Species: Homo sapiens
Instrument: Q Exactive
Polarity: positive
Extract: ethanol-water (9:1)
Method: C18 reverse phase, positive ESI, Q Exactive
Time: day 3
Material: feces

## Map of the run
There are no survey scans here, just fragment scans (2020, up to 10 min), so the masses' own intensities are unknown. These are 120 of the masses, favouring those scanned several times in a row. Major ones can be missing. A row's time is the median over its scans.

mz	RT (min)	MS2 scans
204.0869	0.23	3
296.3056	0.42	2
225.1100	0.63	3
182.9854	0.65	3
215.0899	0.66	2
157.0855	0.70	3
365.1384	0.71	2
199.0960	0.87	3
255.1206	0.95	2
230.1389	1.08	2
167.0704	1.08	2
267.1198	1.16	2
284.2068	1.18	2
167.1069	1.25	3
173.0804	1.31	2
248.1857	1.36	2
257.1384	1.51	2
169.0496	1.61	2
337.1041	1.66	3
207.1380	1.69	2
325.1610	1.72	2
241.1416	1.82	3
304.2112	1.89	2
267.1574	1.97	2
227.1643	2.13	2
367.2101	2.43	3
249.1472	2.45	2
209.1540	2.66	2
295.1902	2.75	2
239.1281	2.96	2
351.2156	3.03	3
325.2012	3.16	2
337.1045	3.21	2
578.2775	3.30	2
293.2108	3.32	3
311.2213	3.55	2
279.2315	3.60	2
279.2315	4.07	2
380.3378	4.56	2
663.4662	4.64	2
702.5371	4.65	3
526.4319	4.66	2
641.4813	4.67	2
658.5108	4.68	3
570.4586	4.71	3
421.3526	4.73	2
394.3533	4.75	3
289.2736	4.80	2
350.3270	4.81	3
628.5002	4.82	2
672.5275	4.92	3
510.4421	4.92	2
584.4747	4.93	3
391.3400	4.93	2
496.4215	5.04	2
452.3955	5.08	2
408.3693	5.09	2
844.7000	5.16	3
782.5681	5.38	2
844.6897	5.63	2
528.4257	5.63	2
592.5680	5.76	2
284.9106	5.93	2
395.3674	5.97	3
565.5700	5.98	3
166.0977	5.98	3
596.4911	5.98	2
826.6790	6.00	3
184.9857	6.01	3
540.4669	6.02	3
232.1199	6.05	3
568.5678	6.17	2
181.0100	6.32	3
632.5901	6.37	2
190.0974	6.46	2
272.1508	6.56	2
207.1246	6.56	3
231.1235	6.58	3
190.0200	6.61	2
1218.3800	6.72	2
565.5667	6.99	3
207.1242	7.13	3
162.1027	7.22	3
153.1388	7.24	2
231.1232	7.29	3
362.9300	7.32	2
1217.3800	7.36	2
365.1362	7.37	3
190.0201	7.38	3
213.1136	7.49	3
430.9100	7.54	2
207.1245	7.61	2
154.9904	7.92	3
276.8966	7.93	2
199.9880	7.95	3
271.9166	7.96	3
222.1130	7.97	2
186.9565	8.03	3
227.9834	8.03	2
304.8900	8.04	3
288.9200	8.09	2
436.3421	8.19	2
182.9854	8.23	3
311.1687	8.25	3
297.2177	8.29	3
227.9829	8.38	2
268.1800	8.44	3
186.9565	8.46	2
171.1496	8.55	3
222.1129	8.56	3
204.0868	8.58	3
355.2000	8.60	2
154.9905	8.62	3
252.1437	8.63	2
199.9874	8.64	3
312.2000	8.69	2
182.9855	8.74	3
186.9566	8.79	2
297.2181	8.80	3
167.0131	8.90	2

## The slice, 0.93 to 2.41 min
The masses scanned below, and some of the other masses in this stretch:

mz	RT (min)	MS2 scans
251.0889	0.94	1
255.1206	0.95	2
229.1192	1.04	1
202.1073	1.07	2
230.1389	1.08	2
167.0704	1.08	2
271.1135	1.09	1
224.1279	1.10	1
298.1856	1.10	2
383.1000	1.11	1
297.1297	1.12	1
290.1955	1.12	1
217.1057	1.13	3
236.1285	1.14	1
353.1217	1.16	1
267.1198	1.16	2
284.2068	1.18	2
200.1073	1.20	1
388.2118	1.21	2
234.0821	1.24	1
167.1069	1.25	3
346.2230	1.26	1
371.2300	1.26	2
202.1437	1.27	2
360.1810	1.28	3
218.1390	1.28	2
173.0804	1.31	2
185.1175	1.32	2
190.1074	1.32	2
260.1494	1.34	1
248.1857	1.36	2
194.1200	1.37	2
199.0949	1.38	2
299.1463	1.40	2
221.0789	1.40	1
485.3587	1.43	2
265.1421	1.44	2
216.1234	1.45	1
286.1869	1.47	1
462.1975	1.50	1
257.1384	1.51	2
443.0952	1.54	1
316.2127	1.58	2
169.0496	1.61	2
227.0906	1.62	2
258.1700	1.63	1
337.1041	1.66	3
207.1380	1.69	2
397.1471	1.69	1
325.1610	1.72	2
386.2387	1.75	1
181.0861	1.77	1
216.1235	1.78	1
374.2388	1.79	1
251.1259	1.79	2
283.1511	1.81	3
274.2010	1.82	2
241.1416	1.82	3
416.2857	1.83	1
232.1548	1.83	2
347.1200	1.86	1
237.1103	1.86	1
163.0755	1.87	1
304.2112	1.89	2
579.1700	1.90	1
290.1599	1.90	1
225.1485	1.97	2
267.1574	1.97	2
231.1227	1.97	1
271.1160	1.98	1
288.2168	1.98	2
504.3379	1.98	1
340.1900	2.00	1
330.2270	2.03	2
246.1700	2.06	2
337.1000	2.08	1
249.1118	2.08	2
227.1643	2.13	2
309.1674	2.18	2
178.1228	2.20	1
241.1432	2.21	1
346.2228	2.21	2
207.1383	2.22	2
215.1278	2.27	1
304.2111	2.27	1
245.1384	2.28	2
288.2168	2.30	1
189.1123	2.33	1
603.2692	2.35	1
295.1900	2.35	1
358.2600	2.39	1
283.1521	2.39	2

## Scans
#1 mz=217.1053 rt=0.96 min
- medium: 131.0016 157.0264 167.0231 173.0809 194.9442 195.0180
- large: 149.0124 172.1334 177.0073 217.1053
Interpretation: Ion formula probably C9H14N4NaO+. A better scan would help confirm this. Much of the strong signal is not assigned to this ion.

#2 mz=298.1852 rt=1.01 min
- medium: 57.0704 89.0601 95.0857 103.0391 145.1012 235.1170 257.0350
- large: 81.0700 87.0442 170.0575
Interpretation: Ion C12H28NO7+, likely [M+NH4]+ of C12H24O7; structure open. A better scan would help confirm this. Confidence 0.81.
Possible structures for C12H24O7 [M+NH4]+ (probability):
- CCOC(=O)COCCOCCOCCOCCO (0.16)
- O=CCOCCOCCOCCOCCOCCO (0.03)
- something else (0.81)
Peak assignments:
- 57.0704 = C4H9+
- 81.0700 = C6H9+
- 87.0442 = C4H7O2+
- 89.0601 = C4H9O2+
- 95.0857 = C7H11+
- 103.0391 = C4H7O3+
- 145.1012 = C11H13+
- 235.1170 = C10H19O6+

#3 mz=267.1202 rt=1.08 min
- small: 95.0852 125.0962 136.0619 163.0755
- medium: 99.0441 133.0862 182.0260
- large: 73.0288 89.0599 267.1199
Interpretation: Ion formula probably C12H20NaO5+. A better scan would help confirm this. Confidence 0.74.
Peak assignments:
- 73.0288 = C3H5O2+
- 89.0599 = C4H9O2+
- 95.0852 = C7H11+
- 99.0441 = C5H7O2+
- 125.0962 = C8H13O+
- 133.0862 = C6H13O3+
- 163.0755 = C10H11O2+
- 267.1199 = C12H20NaO5+ (precursor)

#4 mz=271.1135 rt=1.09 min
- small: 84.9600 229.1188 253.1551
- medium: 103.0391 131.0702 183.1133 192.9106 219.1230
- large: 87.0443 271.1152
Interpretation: Ion formula probably C11H20NaO6+. A better scan would help confirm this. Confidence 0.64.
Peak assignments:
- 87.0443 = C4H7O2+
- 103.0391 = C4H7O3+
- 131.0702 = C6H11O3+
- 219.1230 = C10H19O5+ (CHNaO lost)
- 271.1152 = C11H20NaO6+ (precursor)

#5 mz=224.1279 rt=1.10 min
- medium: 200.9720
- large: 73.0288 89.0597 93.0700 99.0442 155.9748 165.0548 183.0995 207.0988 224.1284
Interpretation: Ion formula probably C12H18NO3+. Confidence 0.78.
Peak assignments:
- 73.0288 = C3H5O2+
- 93.0700 = C7H9+
- 99.0442 = C5H7O2+
- 165.0548 = C9H9O3+ (C3H9N lost)
- 224.1284 = C12H18NO3+ (precursor)

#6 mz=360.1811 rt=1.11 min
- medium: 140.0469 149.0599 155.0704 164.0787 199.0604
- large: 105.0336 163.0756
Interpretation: Tentatively Di(propylene glycol) dibenzoate, CC(COCC(C)OC(=O)c1ccccc1)OC(=O)c1ccccc1 (C20H22O5, [M+NH4]+). Confidence 0.61. Likely class: Benzene and substituted derivatives.
Possible structures for C20H22O5 [M+NH4]+ (probability):
- Di(propylene glycol) dibenzoate, CC(COCC(C)OC(=O)c1ccccc1)OC(=O)c1ccccc1 (0.61)
- 2-(2-benzoyloxypropoxy)propyl benzoate, CC(COC(=O)c1ccccc1)OCC(C)OC(=O)c1ccccc1 (0.14)
- 2-(1-benzoyloxypropan-2-yloxy)propyl benzoate, CC(COC(=O)c1ccccc1)OC(C)COC(=O)c1ccccc1 (0.06)
- 3-(3-benzoyloxypropoxy)propyl benzoate, O=C(OCCCOCCCOC(=O)c1ccccc1)c1ccccc1 (0.04)
- something else (0.15)
Peak assignments:
- 105.0336 = C7H5O+
- 149.0599 = C9H9O2+
- 155.0704 = C8H11O3+
- 163.0756 = C10H11O2+
- 199.0604 = C9H11O5+

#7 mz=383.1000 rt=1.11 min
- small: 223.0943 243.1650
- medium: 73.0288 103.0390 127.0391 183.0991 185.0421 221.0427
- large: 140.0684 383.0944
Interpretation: By mass alone: 103.0390 C4H7O3+, 73.0288 C3H5O2+. Formula: undetermined. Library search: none.

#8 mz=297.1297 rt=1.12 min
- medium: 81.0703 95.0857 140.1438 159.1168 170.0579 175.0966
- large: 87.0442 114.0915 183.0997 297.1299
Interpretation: By mass alone: 159.1168 C12H15+, 95.0857 C7H11+, 87.0442 C4H7O2+, 81.0703 C6H9+. Formula: undetermined. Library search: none.

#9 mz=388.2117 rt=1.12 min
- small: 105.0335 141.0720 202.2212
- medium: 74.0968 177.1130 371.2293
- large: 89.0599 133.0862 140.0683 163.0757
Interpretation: Ion C22H30NO5+, likely [M+H]+ of C22H29NO5; structure open. A better scan would help confirm this. Confidence 0.72.
Possible structures for C22H29NO5 [M+H]+ (probability):
- CCOC(=O)c1cc(C(C)(C)C)oc1CNC(=O)c1c(C)oc2c1CCCC2 (0.32)
- something else (0.68)
Peak assignments:
- 74.0968 = C4H12N+
- 105.0335 = C7H5O+
- 163.0757 = C10H11O2+

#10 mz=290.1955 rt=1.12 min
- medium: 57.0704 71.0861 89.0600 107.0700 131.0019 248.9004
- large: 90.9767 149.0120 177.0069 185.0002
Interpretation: Ion formula probably C14H28NO5+. A better scan would help confirm this. Much of the strong signal is not assigned to this ion.

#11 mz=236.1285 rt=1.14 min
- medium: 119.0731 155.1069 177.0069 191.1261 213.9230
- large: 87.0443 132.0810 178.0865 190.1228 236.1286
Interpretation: [M+H]+ of C13H17NO3, probably 2-(3-oxobutylamino)-3-phenylpropanoic acid, CC(=O)CCNC(Cc1ccccc1)C(=O)O. Confidence 0.71. Likely class: Carboxylic acids and derivatives.
Possible structures for C13H17NO3 [M+H]+ (probability):
- 2-(3-oxobutylamino)-3-phenylpropanoic acid, CC(=O)CCNC(Cc1ccccc1)C(=O)O (0.71)
- 2-amino-3-[4-(3-oxobutyl)phenyl]propanoic acid, CC(=O)CCc1ccc(CC(N)C(=O)O)cc1 (0.04)
- something else (0.25)
Peak assignments:
- 87.0443 = C4H7O2+
- 119.0731 = C8H9N+•
- 132.0810 = C9H10N+
- 155.1069 = C9H15O2+ (C4H3NO lost)
- 178.0865 = C10H12NO2+ (C3H6O lost)
- 190.1228 = C12H16NO+ (CH2O2 lost)
- 236.1286 = C13H18NO3+ (precursor)

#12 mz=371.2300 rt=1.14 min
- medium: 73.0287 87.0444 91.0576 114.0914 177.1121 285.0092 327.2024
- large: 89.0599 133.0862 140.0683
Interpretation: Tentatively Octaethylene glycol, OCCOCCOCCOCCOCCOCCOCCOCCO (C16H34O9, [M+H]+). Confidence 0.51. Likely class: Organooxygen compounds.
Possible structures for C16H34O9 [M+H]+ (probability):
- Octaethylene glycol, OCCOCCOCCOCCOCCOCCOCCOCCO (0.51)
- something else (0.49)
Peak assignments:
- 73.0287 = C3H5O2+
- 87.0444 = C4H7O2+
- 89.0599 = C4H9O2+
- 133.0862 = C6H13O3+
- 177.1121 = C8H17O4+
- 327.2024 = C14H31O8+ (C2H4O lost)

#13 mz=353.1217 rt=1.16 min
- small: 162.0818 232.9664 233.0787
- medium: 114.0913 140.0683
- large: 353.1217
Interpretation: Ion formula probably C15H22NaO8+. A better scan would help confirm this.

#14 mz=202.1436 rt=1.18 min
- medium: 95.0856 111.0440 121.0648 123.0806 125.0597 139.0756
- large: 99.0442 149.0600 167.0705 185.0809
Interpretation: Ion C10H20NO3+, likely [M+NH4]+ of C10H16O3; structure open. Confidence 0.85.
Peak assignments:
- 95.0856 = C7H11+
- 99.0442 = C5H7O2+
- 111.0440 = C6H7O2+
- 121.0648 = C8H9O+
- 123.0806 = C8H11O+
- 125.0597 = C7H9O2+
- 139.0756 = C8H11O2+

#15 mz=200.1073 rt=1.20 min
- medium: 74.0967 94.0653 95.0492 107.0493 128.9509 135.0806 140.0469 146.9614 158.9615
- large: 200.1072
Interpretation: Ion C13H14NO+, likely [M+H]+ of C13H13NO; structure open.

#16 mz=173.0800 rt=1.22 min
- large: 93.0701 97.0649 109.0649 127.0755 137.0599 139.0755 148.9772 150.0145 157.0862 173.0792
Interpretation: Neutral losses: 2 H2O to 137.0599, CH2O2 to 127.0755, CH2O2 + H2O to 109.0649. By mass alone: 93.0701 C7H9+. Formula: undetermined. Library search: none.

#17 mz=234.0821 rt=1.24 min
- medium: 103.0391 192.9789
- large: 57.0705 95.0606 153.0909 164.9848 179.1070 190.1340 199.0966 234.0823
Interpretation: Ion formula probably C11H14NaO4+. What was isolated is the M+1 isotope of that ion.

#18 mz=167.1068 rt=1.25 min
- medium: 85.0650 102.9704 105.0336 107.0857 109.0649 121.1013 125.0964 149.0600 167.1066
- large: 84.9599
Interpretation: Ion C10H15O2+, likely [M+H]+ of C10H14O2; structure open. Much of the strong signal is not assigned to this ion.

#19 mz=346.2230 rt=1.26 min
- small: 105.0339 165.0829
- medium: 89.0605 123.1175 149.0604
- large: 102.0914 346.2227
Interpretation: Ion formula probably C17H32NO6+. Confidence 0.56.
Peak assignments:
- 89.0605 = C4H9O2+
- 102.0914 = C5H12NO+
- 105.0339 = C7H5O+
- 123.1175 = C9H15+
- 149.0604 = C9H9O2+
- 346.2227 = C17H32NO6+ (precursor)

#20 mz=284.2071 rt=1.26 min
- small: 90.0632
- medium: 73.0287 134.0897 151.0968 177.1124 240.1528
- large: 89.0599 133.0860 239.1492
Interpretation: Tentatively 3,6,9,12,15-Pentaoxaheptadecan-1-ol, CCOCCOCCOCCOCCOCCO (C12H26O6, [M+NH4]+). Confidence 0.55. Likely class: Organooxygen compounds.
Possible structures for C12H26O6 [M+NH4]+ (probability):
- 3,6,9,12,15-Pentaoxaheptadecan-1-ol, CCOCCOCCOCCOCCOCCO (0.55)
- something else (0.45)
Peak assignments:
- 73.0287 = C3H5O2+
- 89.0599 = C4H9O2+
- 133.0860 = C6H13O3+
- 151.0968 = C6H15O4+
- 239.1492 = C10H23O6+ (C2H7N lost)

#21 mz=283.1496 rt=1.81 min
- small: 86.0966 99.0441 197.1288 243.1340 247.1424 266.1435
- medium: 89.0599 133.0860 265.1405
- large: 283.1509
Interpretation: C10H23N2O7+ fits the precursor's mass; [M+H]+ of C10H22N2O7. Structure not assigned.
Peak assignments:
- 86.0966 = C5H12N+
- 89.0599 = C4H9O2+
- 99.0441 = C5H7O2+
- 133.0860 = C6H13O3+
- 265.1405 = C10H21N2O6+ (H2O lost)
- 283.1509 = C10H23N2O7+ (precursor)

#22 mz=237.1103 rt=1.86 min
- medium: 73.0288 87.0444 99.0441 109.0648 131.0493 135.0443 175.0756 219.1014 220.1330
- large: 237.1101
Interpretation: Ion C11H18NaO4+, likely [M+Na]+ of C11H18O4; structure open. This ion alone may not settle the call. Confidence 0.91.
Peak assignments:
- 73.0288 = C3H5O2+
- 87.0444 = C4H7O2+
- 99.0441 = C5H7O2+
- 109.0648 = C7H9O+
- 131.0493 = C9H7O+
- 135.0443 = C8H7O2+
- 237.1101 = C11H18NaO4+ (precursor)

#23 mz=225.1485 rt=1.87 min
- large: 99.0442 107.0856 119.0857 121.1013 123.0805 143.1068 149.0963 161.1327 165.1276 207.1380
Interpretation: Ion formula C13H21O3+; adduct and structure open. Confidence 1.00.
Peak assignments:
- 99.0442 = C5H7O2+
- 107.0856 = C8H11+
- 119.0857 = C9H11+
- 121.1013 = C9H13+
- 123.0805 = C8H11O+
- 143.1068 = C8H15O2+ (C5H6O lost)
- 149.0963 = C10H13O+ (C3H8O2 lost)
- 161.1327 = C12H17+ (CH2O2 + H2O lost)
- 165.1276 = C11H17O+ (C2H4O2 lost)
- 207.1380 = C13H19O2+ (H2O lost)

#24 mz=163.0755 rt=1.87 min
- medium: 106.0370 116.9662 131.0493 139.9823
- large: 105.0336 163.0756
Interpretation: Ion formula C10H11O2+; adduct and structure open. Confidence 0.92.
Possible structures for C10H10O2 [M+H]+ (probability):
- Benzoylacetone, CC(=O)CC(=O)c1ccccc1 (0.10)
- Allyl benzoate, C=CCOC(=O)c1ccccc1 (0.06)
- something else (0.84)
Peak assignments:
- 105.0336 = C7H5O+ (C3H6O lost)
- 131.0493 = C9H7O+ (CH4O lost)
- 163.0756 = C10H11O2+ (precursor)

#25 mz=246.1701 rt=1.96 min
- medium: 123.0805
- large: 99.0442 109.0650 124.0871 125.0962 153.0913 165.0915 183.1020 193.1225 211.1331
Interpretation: Ion C12H24NO4+, likely [M+NH4]+ of C12H20O4; structure open. Confidence 0.98.
Possible structures for C12H20O4 [M+NH4]+ (probability):
- CC(=O)CCC(=O)CCCCCCC(=O)O (in silico) (0.06)
- 3-(5,6-dihydroxyheptyl)-4-methyl-2H-furan-5-one, CC1=C(CCCCC(O)C(C)O)COC1=O (0.04)
- something else (0.90)
Peak assignments:
- 99.0442 = C5H7O2+
- 109.0650 = C7H9O+
- 123.0805 = C8H11O+
- 125.0962 = C8H13O+
- 153.0913 = C9H13O2+
- 165.0915 = C10H13O2+
- 183.1020 = C10H15O3+
- 193.1225 = C12H17O2+ (2 H2O + NH3 lost)
- 211.1331 = C12H19O3+ (H2O + NH3 lost)

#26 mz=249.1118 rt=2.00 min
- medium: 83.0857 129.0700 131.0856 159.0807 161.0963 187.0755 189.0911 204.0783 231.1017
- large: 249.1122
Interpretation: Ion formula C14H17O4+; adduct and structure open. Confidence 1.00.
Peak assignments:
- 83.0857 = C6H11+
- 129.0700 = C10H9+
- 131.0856 = C10H11+
- 159.0807 = C11H11O+ (C3H6O3 lost)
- 161.0963 = C11H13O+ (C3H4O3 lost)
- 187.0755 = C12H11O2+ (C2H6O2 lost)
- 189.0911 = C12H13O2+ (C2H4O2 lost)
- 204.0783 = C12H12O3+•
- 231.1017 = C14H15O3+ (H2O lost)
- 249.1122 = C14H17O4+ (precursor)

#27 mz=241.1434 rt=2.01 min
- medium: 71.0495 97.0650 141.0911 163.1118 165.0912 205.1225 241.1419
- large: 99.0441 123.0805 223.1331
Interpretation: Ion formula C13H21O4+; adduct and structure open. Confidence 0.99.
Peak assignments:
- 71.0495 = C4H7O+
- 97.0650 = C6H9O+
- 99.0441 = C5H7O2+
- 123.0805 = C8H11O+
- 141.0911 = C8H13O2+
- 163.1118 = C11H15O+ (C2H6O3 lost)
- 165.0912 = C10H13O2+ (C3H8O2 lost)
- 205.1225 = C13H17O2+ (2 H2O lost)
- 223.1331 = C13H19O3+ (H2O lost)
- 241.1419 = C13H21O4+ (precursor)

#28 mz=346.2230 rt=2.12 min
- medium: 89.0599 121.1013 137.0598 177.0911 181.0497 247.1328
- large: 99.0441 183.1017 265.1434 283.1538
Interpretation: Ion C17H32NO6+, likely [M+NH4]+ of C17H28O6; structure open. Confidence 0.94.
Peak assignments:
- 89.0599 = C4H9O2+
- 99.0441 = C5H7O2+
- 121.1013 = C9H13+
- 137.0598 = C8H9O2+
- 177.0911 = C11H13O2+
- 181.0497 = C9H9O4+
- 183.1017 = C10H15O3+
- 247.1328 = C15H19O3+
- 265.1434 = C15H21O4+
- 283.1538 = C15H23O5+

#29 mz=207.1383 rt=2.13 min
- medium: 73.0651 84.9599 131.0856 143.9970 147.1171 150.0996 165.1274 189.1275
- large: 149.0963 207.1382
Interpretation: Ion formula C13H19O2+; adduct and structure open. Confidence 1.00.
Peak assignments:
- 73.0651 = C4H9O+
- 131.0856 = C10H11+ (C3H8O2 lost)
- 147.1171 = C11H15+ (C2H4O2 lost)
- 149.0963 = C10H13O+ (C3H6O lost)
- 165.1274 = C11H17O+ (C2H2O lost)
- 189.1275 = C13H17O+ (H2O lost)
- 207.1382 = C13H19O2+ (precursor)

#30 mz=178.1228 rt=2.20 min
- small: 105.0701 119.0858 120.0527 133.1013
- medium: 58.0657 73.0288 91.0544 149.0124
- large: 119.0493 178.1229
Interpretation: Ion formula C11H16NO+; adduct and structure open. Confidence 1.00.
Possible structures for C11H16NO [M]+ (probability):
- (2-formylphenyl)methyl-trimethylazanium, C[N+](C)(C)Cc1ccccc1C=O (0.16)
- trimethyl(phenacyl)azanium, C[N+](C)(C)CC(=O)c1ccccc1 (0.09)
- (3-formylphenyl)methyl-trimethylazanium, C[N+](C)(C)Cc1cccc(C=O)c1 (0.06)
- something else (0.69)
Peak assignments:
- 58.0657 = C3H8N+
- 91.0544 = C7H7+ (C4H9NO lost)
- 105.0701 = C8H9+ (C3H7NO lost)
- 119.0493 = C8H7O+ (C3H9N lost)
- 119.0858 = C9H11+ (C2H5NO lost)
- 133.1013 = C10H13+ (CH3NO lost)
- 178.1229 = C11H16NO+ (precursor)

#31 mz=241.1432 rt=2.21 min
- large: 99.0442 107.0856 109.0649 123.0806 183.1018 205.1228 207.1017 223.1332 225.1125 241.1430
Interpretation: Ion formula C13H21O4+; adduct and structure open. Confidence 0.97.
Peak assignments:
- 99.0442 = C5H7O2+
- 107.0856 = C8H11+
- 109.0649 = C7H9O+
- 123.0806 = C8H11O+
- 183.1018 = C10H15O3+ (C3H6O lost)
- 205.1228 = C13H17O2+ (2 H2O lost)
- 207.1017 = C12H15O3+
- 223.1332 = C13H19O3+ (H2O lost)
- 225.1125 = C12H17O4+ (CH4 lost)
- 241.1430 = C13H21O4+ (precursor)

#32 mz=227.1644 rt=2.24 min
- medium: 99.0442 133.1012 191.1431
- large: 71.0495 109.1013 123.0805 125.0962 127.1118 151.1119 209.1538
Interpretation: Ion formula C13H23O3+; adduct and structure open. Confidence 1.00.
Peak assignments:
- 71.0495 = C4H7O+
- 99.0442 = C5H7O2+
- 109.1013 = C8H13+
- 123.0805 = C8H11O+
- 125.0962 = C8H13O+
- 127.1118 = C8H15O+
- 133.1012 = C10H13+
- 151.1119 = C10H15O+ (C3H8O2 lost)
- 191.1431 = C13H19O+ (2 H2O lost)
- 209.1538 = C13H21O2+ (H2O lost)

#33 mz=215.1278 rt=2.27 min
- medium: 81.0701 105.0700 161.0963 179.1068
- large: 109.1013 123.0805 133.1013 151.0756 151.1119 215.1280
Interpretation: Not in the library, but it fragments like FA 12:2;O2 offset by -14.0157 = -CH2. Formula C11H18O4, [M+H]+. The scaffold is a hypothesis.
Peak assignments:
- 81.0701 = C6H9+
- 105.0700 = C8H9+
- 109.1013 = C8H13+
- 123.0805 = C8H11O+ (C3H8O3 lost)
- 133.1013 = C10H13+
- 151.1119 = C10H15O+ (CH2O2 + H2O lost)
- 161.0963 = C11H13O+ (3 H2O lost)
- 179.1068 = C11H15O2+ (2 H2O lost)
- 215.1280 = C11H19O4+ (precursor)

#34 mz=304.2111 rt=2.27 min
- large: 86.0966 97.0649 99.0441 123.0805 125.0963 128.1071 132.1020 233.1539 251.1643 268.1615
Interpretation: Ion formula C15H30NO5+; adduct and structure open. Confidence 0.93.
Peak assignments:
- 97.0649 = C6H9O+
- 99.0441 = C5H7O2+
- 123.0805 = C8H11O+
- 125.0963 = C8H13O+
- 233.1539 = C15H21O2+
- 251.1643 = C15H23O3+ (2 H2O + NH3 lost)

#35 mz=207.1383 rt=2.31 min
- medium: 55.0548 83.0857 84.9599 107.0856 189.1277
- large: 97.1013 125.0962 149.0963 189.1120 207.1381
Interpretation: Ion formula C13H19O2+; adduct and structure open. Confidence 1.00.
Peak assignments:
- 55.0548 = C4H7+
- 83.0857 = C6H11+
- 97.1013 = C7H13+
- 107.0856 = C8H11+
- 125.0962 = C8H13O+ (C5H6O lost)
- 149.0963 = C10H13O+ (C3H6O lost)
- 189.1277 = C13H17O+ (H2O lost)
- 207.1381 = C13H19O2+ (precursor)

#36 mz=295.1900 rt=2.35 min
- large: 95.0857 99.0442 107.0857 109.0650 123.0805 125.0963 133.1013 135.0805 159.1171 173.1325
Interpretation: Ion formula C17H27O4+; adduct and structure open. Confidence 1.00.
Peak assignments:
- 95.0857 = C7H11+
- 99.0442 = C5H7O2+
- 107.0857 = C8H11+
- 109.0650 = C7H9O+
- 123.0805 = C8H11O+
- 125.0963 = C8H13O+
- 133.1013 = C10H13+
- 135.0805 = C9H11O+
- 159.1171 = C12H15+
- 173.1325 = C13H17+

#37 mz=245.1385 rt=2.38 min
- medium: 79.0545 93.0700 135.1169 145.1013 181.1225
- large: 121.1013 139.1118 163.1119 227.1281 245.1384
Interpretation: Ion C12H21O5+, likely [M+H]+ of C12H20O5; structure open. Confidence 0.94.
Possible structures for C12H20O5 [M+H]+ (probability):
- Pandangolide 1a, CC1CCCCCC(O)C(=O)C(O)CC(=O)O1 (0.09)
- 6-[5-(carboxymethyl)oxolan-2-yl]hexanoic acid, O=C(O)CCCCCC1CCC(CC(=O)O)O1 (0.05)
- O=C(O)CCCCCCCC1OC(=O)CC1O (0.03)
- something else (0.83)
Peak assignments:
- 79.0545 = C6H7+
- 93.0700 = C7H9+
- 121.1013 = C9H13+
- 135.1169 = C10H15+
- 139.1118 = C9H15O+
- 145.1013 = C11H13+
- 163.1119 = C11H15O+
- 181.1225 = C11H17O2+ (CH2O2 + H2O lost)
- 227.1281 = C12H19O4+ (H2O lost)
- 245.1384 = C12H21O5+ (precursor)

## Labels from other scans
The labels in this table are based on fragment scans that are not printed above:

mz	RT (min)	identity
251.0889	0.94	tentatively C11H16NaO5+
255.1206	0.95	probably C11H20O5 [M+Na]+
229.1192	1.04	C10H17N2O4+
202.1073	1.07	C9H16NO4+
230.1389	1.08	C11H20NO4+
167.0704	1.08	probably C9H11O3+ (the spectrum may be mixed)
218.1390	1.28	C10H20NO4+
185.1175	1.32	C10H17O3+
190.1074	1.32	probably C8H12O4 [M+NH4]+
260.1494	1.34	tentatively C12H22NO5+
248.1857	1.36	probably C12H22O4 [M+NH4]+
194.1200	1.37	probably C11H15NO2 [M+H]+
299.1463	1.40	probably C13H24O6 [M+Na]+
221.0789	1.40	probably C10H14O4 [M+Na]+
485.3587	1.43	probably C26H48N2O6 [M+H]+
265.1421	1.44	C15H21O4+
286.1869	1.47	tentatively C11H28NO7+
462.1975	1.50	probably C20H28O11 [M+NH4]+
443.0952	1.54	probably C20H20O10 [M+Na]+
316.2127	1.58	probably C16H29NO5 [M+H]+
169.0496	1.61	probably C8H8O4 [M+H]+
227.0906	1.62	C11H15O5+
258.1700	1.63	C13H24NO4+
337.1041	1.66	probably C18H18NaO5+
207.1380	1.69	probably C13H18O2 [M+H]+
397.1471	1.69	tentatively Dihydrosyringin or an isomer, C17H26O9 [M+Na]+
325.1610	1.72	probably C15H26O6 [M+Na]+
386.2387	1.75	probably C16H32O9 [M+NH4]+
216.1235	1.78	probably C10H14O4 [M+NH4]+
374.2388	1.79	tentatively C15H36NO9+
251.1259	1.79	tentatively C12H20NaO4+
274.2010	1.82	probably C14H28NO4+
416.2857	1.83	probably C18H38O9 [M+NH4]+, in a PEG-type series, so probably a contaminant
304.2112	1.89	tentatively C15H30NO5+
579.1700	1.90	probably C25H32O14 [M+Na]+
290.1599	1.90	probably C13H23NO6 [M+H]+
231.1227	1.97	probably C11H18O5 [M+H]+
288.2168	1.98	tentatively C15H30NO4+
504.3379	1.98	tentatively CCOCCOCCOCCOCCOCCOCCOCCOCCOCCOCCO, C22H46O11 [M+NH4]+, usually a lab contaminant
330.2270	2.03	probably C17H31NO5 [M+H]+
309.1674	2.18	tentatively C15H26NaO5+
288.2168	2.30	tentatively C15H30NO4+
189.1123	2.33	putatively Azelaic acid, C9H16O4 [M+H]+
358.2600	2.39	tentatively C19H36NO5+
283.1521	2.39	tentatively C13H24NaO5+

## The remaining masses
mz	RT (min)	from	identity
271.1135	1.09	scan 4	tentatively C11H20NaO6+
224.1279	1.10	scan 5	tentatively C12H18NO3+
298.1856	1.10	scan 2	probably C12H24O7 [M+NH4]+
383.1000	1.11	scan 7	unknown
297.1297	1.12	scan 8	unknown
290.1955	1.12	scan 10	tentatively C14H28NO5+ (the spectrum may be mixed)
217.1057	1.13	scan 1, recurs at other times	tentatively C9H14N4NaO+ (the spectrum may be mixed) (perhaps background, or a peak's tail)
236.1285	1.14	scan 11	likely 2-(3-oxobutylamino)-3-phenylpropanoic acid, C13H17NO3 [M+H]+
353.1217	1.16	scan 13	tentatively C15H22NaO8+
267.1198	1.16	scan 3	tentatively C12H20NaO5+
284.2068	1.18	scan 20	tentatively 3,6,9,12,15-Pentaoxaheptadecan-1-ol, C12H26O6 [M+NH4]+, usually a lab contaminant
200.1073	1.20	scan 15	probably C13H13NO [M+H]+
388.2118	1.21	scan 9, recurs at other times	probably C22H29NO5 [M+H]+ (perhaps background, or a peak's tail)
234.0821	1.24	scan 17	perhaps an isotope peak of C11H14NaO4+
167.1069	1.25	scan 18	probably C10H14O2 [M+H]+ (the spectrum may be mixed)
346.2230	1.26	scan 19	tentatively C17H32NO6+
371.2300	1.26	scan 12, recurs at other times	tentatively Octaethylene glycol, C16H34O9 [M+H]+, usually a lab contaminant (perhaps background, or a peak's tail)
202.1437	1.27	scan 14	probably C10H16O3 [M+NH4]+
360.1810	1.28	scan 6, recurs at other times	tentatively Di(propylene glycol) dibenzoate, C20H22O5 [M+NH4]+, usually a lab contaminant (perhaps background, or a peak's tail)
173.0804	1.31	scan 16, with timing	probably [M+H]+ of the molecule that gives 190.1074 (C8H12O4)
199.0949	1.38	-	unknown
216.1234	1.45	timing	probably [M+NH4]+ of the molecule that gives 221.0789 (C10H14O4)
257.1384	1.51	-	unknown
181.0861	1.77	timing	probably [M+H-H2O]+ of the molecule that gives 216.1235 (C10H14O4)
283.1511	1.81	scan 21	probably C10H22N2O7 [M+H]+
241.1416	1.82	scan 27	C13H21O4+
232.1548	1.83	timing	probably [M+NH4]+ of the molecule that gives 237.1103 (C11H18O4)
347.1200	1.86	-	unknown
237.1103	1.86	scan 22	probably C11H18O4 [M+Na]+
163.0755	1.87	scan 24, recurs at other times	C10H11O2+ (perhaps background, or a peak's tail)
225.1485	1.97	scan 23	C13H21O3+
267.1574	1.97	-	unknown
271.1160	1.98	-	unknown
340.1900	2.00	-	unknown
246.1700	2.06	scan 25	probably C12H20O4 [M+NH4]+
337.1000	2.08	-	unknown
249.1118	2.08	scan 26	C14H17O4+
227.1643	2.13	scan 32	C13H23O3+
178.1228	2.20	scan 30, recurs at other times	C11H16NO+ (perhaps background, or a peak's tail)
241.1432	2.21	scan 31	C13H21O4+
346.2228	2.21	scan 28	probably C17H28O6 [M+NH4]+
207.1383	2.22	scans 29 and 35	C13H19O2+
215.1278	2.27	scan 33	probably C11H18O4 [M+H]+
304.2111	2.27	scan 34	C15H30NO5+
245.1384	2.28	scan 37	probably C12H20O5 [M+H]+
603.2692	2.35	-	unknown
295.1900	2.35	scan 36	C17H27O4+

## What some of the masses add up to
- At 1.32 min, 2 masses probably come from one molecule, C8H12O4: 190.1074 [M+NH4]+ and 173.0804 [M+H]+.
- At 1.40 min, 2 masses probably come from one molecule, C10H14O4: 221.0789 [M+Na]+ and 216.1234 [M+NH4]+.
- At 1.78 min, 2 masses probably come from one molecule, C10H14O4: 216.1235 [M+NH4]+ and 181.0861 [M+H-H2O]+.
- At 1.86 min, 2 masses probably come from one molecule, C11H18O4: 237.1103 [M+Na]+ and 232.1548 [M+NH4]+.